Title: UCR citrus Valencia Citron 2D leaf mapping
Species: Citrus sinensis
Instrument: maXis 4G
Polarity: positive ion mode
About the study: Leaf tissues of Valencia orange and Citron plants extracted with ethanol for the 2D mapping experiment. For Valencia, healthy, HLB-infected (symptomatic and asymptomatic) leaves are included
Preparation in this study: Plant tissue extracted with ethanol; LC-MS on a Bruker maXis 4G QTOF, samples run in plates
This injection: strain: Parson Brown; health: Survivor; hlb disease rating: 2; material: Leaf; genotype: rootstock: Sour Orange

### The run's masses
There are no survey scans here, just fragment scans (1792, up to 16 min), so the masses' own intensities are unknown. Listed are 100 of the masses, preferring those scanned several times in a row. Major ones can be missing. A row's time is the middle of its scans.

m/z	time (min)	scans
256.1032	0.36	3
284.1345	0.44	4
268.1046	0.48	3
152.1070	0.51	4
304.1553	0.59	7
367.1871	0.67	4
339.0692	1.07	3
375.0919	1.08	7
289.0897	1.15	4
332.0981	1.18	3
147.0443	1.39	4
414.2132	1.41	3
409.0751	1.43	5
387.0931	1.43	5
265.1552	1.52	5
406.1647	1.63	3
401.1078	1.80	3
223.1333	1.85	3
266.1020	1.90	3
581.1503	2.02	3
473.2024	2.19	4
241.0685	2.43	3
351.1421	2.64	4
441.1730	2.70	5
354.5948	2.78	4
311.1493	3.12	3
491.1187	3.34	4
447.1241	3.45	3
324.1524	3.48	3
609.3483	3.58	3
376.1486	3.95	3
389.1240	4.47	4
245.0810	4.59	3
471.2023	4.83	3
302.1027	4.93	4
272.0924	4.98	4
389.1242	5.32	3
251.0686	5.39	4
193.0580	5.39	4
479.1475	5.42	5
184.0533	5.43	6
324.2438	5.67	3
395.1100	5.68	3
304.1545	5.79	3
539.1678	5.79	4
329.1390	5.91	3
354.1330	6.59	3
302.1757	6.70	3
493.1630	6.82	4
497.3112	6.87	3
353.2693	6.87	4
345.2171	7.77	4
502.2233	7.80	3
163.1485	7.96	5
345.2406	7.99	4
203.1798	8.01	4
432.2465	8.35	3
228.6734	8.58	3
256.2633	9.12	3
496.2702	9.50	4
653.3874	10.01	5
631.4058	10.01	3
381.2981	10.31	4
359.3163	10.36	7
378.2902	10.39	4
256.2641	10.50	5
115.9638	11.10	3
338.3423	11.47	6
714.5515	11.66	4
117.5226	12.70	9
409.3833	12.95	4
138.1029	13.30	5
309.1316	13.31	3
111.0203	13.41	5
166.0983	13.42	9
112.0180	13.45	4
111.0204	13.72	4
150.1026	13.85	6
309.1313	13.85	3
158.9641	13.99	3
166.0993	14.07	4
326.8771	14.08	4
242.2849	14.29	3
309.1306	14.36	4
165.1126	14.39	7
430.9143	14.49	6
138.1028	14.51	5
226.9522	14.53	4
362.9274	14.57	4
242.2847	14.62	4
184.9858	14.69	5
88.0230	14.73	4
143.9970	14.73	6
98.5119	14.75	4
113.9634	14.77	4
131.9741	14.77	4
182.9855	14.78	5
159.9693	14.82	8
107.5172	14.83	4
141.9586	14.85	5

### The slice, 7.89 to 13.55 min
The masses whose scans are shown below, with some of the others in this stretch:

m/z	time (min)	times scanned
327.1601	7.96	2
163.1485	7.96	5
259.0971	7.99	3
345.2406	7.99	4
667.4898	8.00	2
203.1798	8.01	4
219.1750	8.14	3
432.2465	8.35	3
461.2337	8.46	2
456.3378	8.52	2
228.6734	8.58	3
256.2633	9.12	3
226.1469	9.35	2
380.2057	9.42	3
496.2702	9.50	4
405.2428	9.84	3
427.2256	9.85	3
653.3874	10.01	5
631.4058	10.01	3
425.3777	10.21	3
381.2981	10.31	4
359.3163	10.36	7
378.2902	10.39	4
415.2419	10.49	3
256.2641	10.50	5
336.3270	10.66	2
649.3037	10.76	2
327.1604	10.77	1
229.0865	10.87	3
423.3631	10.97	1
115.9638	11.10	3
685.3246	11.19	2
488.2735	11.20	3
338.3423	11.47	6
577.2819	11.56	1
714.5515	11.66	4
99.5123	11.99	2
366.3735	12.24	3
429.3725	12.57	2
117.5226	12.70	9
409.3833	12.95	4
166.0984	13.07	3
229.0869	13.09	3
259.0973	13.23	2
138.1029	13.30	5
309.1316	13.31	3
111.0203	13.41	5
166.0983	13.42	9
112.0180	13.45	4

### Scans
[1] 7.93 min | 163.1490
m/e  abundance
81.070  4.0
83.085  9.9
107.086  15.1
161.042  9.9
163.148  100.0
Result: Ion formula C12H19+; adduct and structure open. This scan alone may not settle the call. Estimated probability 0.94.
Fragment ions:
  81.070 = C6H9+
  83.085 = C6H11+
  107.086 = C8H11+
  163.148 = C12H19+ (precursor)

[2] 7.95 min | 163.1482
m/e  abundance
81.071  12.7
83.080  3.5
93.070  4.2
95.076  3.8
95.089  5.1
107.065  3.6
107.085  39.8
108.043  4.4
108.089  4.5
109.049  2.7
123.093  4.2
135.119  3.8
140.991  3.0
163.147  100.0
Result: Ion formula C12H19+; adduct and structure open. This scan alone may not settle the call. Estimated probability 0.97.
Chance of each structure for C12H20O [M+H-H2O]+:
  2-ethenyl-1,3,3-trimethylbicyclo[2.2.1]heptan-2-ol, C=CC1(O)C2(C)CCC(C2)C1(C)C 8%
  3,5-dimethyladamantan-1-ol, CC12CC3CC(C)(C1)CC(O)(C3)C2 4%
  1-cyclohex-2-en-1-ylcyclohexan-1-ol, OC1(C2C=CCCC2)CCCCC1 3%
  not listed 85%
Fragment ions:
  93.070 = C7H9+
  107.085 = C8H11+
  163.147 = C12H19+ (precursor)

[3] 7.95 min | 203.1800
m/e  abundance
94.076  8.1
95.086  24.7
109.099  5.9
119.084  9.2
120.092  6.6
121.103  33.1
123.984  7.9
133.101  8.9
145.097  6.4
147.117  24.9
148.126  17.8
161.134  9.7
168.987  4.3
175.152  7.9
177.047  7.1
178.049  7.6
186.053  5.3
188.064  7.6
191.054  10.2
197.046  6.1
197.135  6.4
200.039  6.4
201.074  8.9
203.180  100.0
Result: Ion formula C15H23+; adduct and structure open.

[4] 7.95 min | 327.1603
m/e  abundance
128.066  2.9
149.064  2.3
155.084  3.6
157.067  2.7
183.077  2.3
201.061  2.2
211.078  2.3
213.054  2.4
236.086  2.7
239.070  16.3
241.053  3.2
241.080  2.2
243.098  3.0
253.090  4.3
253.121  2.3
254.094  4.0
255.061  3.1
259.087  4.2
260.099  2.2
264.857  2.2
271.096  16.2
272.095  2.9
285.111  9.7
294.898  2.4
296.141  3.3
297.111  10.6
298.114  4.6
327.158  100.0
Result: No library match. No formula scored well. Losses from the precursor: C3H6 to 285.111, C4H8 to 271.096.

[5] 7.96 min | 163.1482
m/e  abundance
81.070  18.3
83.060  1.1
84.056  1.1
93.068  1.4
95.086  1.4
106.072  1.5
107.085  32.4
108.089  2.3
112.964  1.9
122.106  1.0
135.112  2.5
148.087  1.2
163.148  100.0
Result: Ion formula C12H19+; adduct and structure open. This scan alone may not settle the call. Estimated probability 0.98.
Fragment ions:
  81.070 = C6H9+
  95.086 = C7H11+
  107.085 = C8H11+
  163.148 = C12H19+ (precursor)

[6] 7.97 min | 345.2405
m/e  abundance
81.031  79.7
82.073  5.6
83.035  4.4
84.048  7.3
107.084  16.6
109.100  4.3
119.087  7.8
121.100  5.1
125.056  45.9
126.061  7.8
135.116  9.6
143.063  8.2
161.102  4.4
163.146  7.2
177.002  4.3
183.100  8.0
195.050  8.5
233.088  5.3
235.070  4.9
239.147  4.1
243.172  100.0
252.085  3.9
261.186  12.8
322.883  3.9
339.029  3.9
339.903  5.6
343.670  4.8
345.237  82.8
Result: Likely formula C20H34O3 ([M+Na]+, ion C20H34NaO3+). Estimated probability 0.81.
Chance of each structure for C20H34O3 [M+Na]+:
  CC(C)CC(=O)OC1CC2(C)OC(C)(C)C1CC1C(C)CCC12 11%
  CC1=CCC2(C)CCC(O)(C(C)C)C2C(OC(=O)CC(C)C)C1 5%
  CCC(C)C(=O)OC(C)(C)C12CC3CC(C1)C(C(C)(C)O)(C3)C2 4%
  not listed 80%
Fragment ions:
  81.031 = C3H6NaO+
  119.087 = C9H11+
  121.100 = C9H13+
  125.056 = C5H10NaO2+
  135.116 = C10H15+
  261.186 = C17H25O2+
  345.237 = C20H34NaO3+ (precursor)

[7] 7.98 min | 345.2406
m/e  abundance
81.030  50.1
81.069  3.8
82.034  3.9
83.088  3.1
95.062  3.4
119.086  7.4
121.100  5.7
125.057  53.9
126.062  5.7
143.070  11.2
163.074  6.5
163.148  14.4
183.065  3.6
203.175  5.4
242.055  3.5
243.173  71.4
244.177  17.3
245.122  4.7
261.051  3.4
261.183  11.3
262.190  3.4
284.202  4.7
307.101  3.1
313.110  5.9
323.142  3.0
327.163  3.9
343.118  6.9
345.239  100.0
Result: Likely formula C20H34O3 ([M+Na]+, ion C20H34NaO3+). Estimated probability 0.81.
Chance of each structure for C20H34O3 [M+Na]+:
  CC(C)CC(=O)OC1CC2(C)OC(C)(C)C1CC1C(C)CCC12 11%
  CC1=CCC2(C)CCC(O)(C(C)C)C2C(OC(=O)CC(C)C)C1 5%
  CCC(C)C(=O)OC(C)(C)C12CC3CC(C1)C(C(C)(C)O)(C3)C2 4%
  not listed 80%
Fragment ions:
  81.030 = C3H6NaO+
  81.069 = C6H9+
  119.086 = C9H11+
  121.100 = C9H13+
  125.057 = C5H10NaO2+
  143.070 = C7H11O3+
  163.074 = C10H11O2+
  163.148 = C12H19+
  345.239 = C20H34NaO3+ (precursor)

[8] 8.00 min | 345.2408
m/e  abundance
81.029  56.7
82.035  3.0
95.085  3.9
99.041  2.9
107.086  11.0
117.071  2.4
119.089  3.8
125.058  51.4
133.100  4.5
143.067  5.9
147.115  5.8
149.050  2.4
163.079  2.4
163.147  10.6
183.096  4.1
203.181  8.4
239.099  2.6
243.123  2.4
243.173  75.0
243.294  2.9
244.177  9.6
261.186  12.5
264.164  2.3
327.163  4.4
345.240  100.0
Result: Likely formula C20H34O3 ([M+Na]+, ion C20H34NaO3+). Estimated probability 0.84.
Chance of each structure for C20H34O3 [M+Na]+:
  CC(C)CC(=O)OC1CC2(C)OC(C)(C)C1CC1C(C)CCC12 11%
  CC1=CCC2(C)CCC(O)(C(C)C)C2C(OC(=O)CC(C)C)C1 5%
  CCC(C)C(=O)OC(C)(C)C12CC3CC(C1)C(C(C)(C)O)(C3)C2 4%
  not listed 80%
Fragment ions:
  95.085 = C7H11+
  107.086 = C8H11+
  125.058 = C5H10NaO2+
  133.100 = C10H13+
  143.067 = C5H12NaO3+
  261.186 = C17H25O2+
  345.240 = C20H34NaO3+ (precursor)

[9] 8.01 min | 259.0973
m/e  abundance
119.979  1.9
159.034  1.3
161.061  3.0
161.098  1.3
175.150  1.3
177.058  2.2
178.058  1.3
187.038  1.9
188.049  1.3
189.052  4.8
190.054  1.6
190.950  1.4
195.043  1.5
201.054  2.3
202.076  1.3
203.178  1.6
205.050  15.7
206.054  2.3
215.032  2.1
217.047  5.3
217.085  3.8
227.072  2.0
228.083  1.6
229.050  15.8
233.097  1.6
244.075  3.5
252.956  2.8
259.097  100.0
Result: Likely formula C15H14O4 ([M+H]+, ion C15H15O4+). Estimated probability 0.80.
Chance of each structure for C15H14O4 [M+H]+:
  Ptaeroxylin, CC1=CCc2c(cc3oc(C)cc(=O)c3c2O)OC1 14%
  not listed 86%
Fragment ions:
  187.038 = C11H7O3+
  195.043 = C13H7O2+
  201.054 = C12H9O3+
  205.050 = C11H9O4+
  217.085 = C13H13O3+
  227.072 = C14H11O3+
  229.050 = C13H9O4+
  259.097 = C15H15O4+ (precursor)

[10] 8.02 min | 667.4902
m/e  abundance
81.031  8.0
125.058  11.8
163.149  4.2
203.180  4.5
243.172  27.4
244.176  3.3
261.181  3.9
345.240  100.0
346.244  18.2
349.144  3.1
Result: Appears at about the same time as scan 6, and the two masses fit one molecule, C20H34O3, as [M+Na]+ there and [2M+Na]+ here. So this ion is probably C40H68NaO6+.
Fragment ions:
  81.031 = C3H6NaO+
  125.058 = C5H10NaO2+
  163.149 = C12H19+
  203.180 = C15H23+

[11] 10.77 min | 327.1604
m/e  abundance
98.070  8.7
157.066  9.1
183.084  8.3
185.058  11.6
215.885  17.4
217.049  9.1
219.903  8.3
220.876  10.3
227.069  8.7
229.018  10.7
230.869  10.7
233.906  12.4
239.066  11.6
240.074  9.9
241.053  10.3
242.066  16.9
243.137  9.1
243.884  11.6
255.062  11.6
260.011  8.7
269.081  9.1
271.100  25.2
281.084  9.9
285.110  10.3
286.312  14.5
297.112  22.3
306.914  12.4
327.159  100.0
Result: Best ion formula, uncertain: C20H23O4+. This scan alone may not settle the call. Some main peaks are unassigned, so the spectrum may be mixed.

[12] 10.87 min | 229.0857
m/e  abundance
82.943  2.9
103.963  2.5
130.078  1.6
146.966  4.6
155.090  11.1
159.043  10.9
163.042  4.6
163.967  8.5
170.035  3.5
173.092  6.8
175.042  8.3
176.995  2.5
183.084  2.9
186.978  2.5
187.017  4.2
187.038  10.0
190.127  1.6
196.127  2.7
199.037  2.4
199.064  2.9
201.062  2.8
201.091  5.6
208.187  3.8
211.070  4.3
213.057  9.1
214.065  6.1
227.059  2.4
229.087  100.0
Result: Likely formula C14H12O3 ([M+H]+, ion C14H13O3+).

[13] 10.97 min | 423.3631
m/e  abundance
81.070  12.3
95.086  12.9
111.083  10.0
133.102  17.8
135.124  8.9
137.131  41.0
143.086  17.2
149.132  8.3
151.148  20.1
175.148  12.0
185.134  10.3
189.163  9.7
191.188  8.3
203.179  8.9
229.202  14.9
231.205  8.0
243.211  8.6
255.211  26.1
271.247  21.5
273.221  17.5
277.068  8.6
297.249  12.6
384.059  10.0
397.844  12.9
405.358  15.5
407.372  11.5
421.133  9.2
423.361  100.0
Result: Best ion formula, uncertain: C30H47O+.

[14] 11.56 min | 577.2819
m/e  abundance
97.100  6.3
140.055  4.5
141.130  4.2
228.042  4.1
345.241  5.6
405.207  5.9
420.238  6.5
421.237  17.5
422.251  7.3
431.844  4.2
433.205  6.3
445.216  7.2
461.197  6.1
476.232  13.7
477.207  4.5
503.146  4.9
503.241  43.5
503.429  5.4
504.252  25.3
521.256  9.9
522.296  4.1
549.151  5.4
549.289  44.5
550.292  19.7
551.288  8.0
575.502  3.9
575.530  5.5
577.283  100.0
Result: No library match. No formula scored well. Losses from the precursor: CO to 549.289. Fragments with one fitting formula: 97.100 C7H13+.

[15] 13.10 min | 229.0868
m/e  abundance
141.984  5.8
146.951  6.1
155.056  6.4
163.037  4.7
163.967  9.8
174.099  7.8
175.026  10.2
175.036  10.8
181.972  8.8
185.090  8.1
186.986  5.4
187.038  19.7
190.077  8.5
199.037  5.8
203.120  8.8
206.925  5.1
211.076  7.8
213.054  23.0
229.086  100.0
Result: Best ion formula, uncertain: C14H13O3+.

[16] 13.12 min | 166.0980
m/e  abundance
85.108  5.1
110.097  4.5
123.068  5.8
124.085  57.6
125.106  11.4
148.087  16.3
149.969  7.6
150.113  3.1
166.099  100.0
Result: Ion formula C8H12N3O+; adduct and structure open. This scan alone may not settle the call.

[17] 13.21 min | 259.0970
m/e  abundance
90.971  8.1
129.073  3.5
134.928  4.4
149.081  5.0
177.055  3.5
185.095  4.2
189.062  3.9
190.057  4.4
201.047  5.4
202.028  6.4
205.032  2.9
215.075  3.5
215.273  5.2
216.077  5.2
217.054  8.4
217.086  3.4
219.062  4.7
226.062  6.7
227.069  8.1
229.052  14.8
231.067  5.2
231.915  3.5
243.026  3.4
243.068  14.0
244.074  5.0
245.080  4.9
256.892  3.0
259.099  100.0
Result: Best ion formula, uncertain: C15H15O4+.

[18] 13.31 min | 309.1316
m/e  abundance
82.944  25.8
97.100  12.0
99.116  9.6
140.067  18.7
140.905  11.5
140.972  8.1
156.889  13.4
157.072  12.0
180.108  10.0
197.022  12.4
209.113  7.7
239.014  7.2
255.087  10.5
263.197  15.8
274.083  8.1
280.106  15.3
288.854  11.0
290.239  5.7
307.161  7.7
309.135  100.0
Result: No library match. No formula scored well. Fragments with one fitting formula: 99.116 C7H15+, 97.100 C7H13+.

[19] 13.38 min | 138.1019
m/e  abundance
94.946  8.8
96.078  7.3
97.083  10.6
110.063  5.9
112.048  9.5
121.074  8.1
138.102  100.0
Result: Best ion formula, uncertain: C7H12N3+. This scan alone may not settle the call.

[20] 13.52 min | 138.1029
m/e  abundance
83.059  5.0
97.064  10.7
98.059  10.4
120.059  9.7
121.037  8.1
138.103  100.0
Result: Best ion formula, uncertain: C7H12N3+.

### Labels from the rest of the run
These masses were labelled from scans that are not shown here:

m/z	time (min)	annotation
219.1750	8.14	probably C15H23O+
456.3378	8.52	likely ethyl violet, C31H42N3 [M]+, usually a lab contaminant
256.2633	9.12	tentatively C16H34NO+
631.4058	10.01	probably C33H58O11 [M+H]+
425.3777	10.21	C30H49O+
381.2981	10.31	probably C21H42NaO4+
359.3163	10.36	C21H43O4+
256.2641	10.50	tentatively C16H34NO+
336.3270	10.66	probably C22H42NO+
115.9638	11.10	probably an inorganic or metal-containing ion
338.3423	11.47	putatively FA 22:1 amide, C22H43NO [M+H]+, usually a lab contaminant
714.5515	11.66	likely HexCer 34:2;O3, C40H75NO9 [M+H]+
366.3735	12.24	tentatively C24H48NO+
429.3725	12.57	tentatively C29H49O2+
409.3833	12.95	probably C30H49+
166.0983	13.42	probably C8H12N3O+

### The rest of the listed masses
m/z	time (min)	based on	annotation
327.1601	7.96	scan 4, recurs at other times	not assigned (perhaps background, or a peak's tail)
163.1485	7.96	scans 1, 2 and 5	probably C12H19+
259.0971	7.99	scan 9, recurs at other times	probably C15H14O4 [M+H]+ (perhaps background, or a peak's tail)
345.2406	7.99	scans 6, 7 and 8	probably C20H34O3 [M+Na]+
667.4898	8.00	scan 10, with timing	probably [2M+Na]+ of the molecule that gives 345.2406 (C20H34O3)
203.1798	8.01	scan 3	probably C15H23+
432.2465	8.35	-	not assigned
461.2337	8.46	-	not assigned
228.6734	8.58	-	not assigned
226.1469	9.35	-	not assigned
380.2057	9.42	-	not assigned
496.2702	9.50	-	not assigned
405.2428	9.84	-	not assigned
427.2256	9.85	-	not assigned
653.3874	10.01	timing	probably [M+Na]+ of the molecule that gives 631.4058 (C33H58O11)
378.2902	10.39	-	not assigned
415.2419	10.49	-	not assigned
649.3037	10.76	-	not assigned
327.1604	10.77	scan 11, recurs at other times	tentatively C20H23O4+ (the spectrum may be mixed) (perhaps background, or a peak's tail)
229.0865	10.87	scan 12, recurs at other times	probably C14H12O3 [M+H]+ (perhaps background, or a peak's tail)
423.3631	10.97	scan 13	tentatively C30H47O+
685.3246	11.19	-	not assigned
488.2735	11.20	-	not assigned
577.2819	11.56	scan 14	not assigned
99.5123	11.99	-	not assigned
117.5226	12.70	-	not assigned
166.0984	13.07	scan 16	probably C8H12N3O+
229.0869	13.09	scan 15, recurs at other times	tentatively C14H13O3+ (perhaps background, or a peak's tail)
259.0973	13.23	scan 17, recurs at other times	tentatively C15H15O4+ (perhaps background, or a peak's tail)
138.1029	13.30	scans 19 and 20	tentatively C7H12N3+
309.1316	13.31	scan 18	not assigned
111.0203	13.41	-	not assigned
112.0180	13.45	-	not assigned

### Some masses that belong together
- At 7.99 min, 2 masses probably come from one molecule, C20H34O3: 345.2406 [M+Na]+ and 667.4898 [2M+Na]+.
- At 10.01 min, 2 masses probably come from one molecule, C33H58O11: 631.4058 [M+H]+ and 653.3874 [M+Na]+.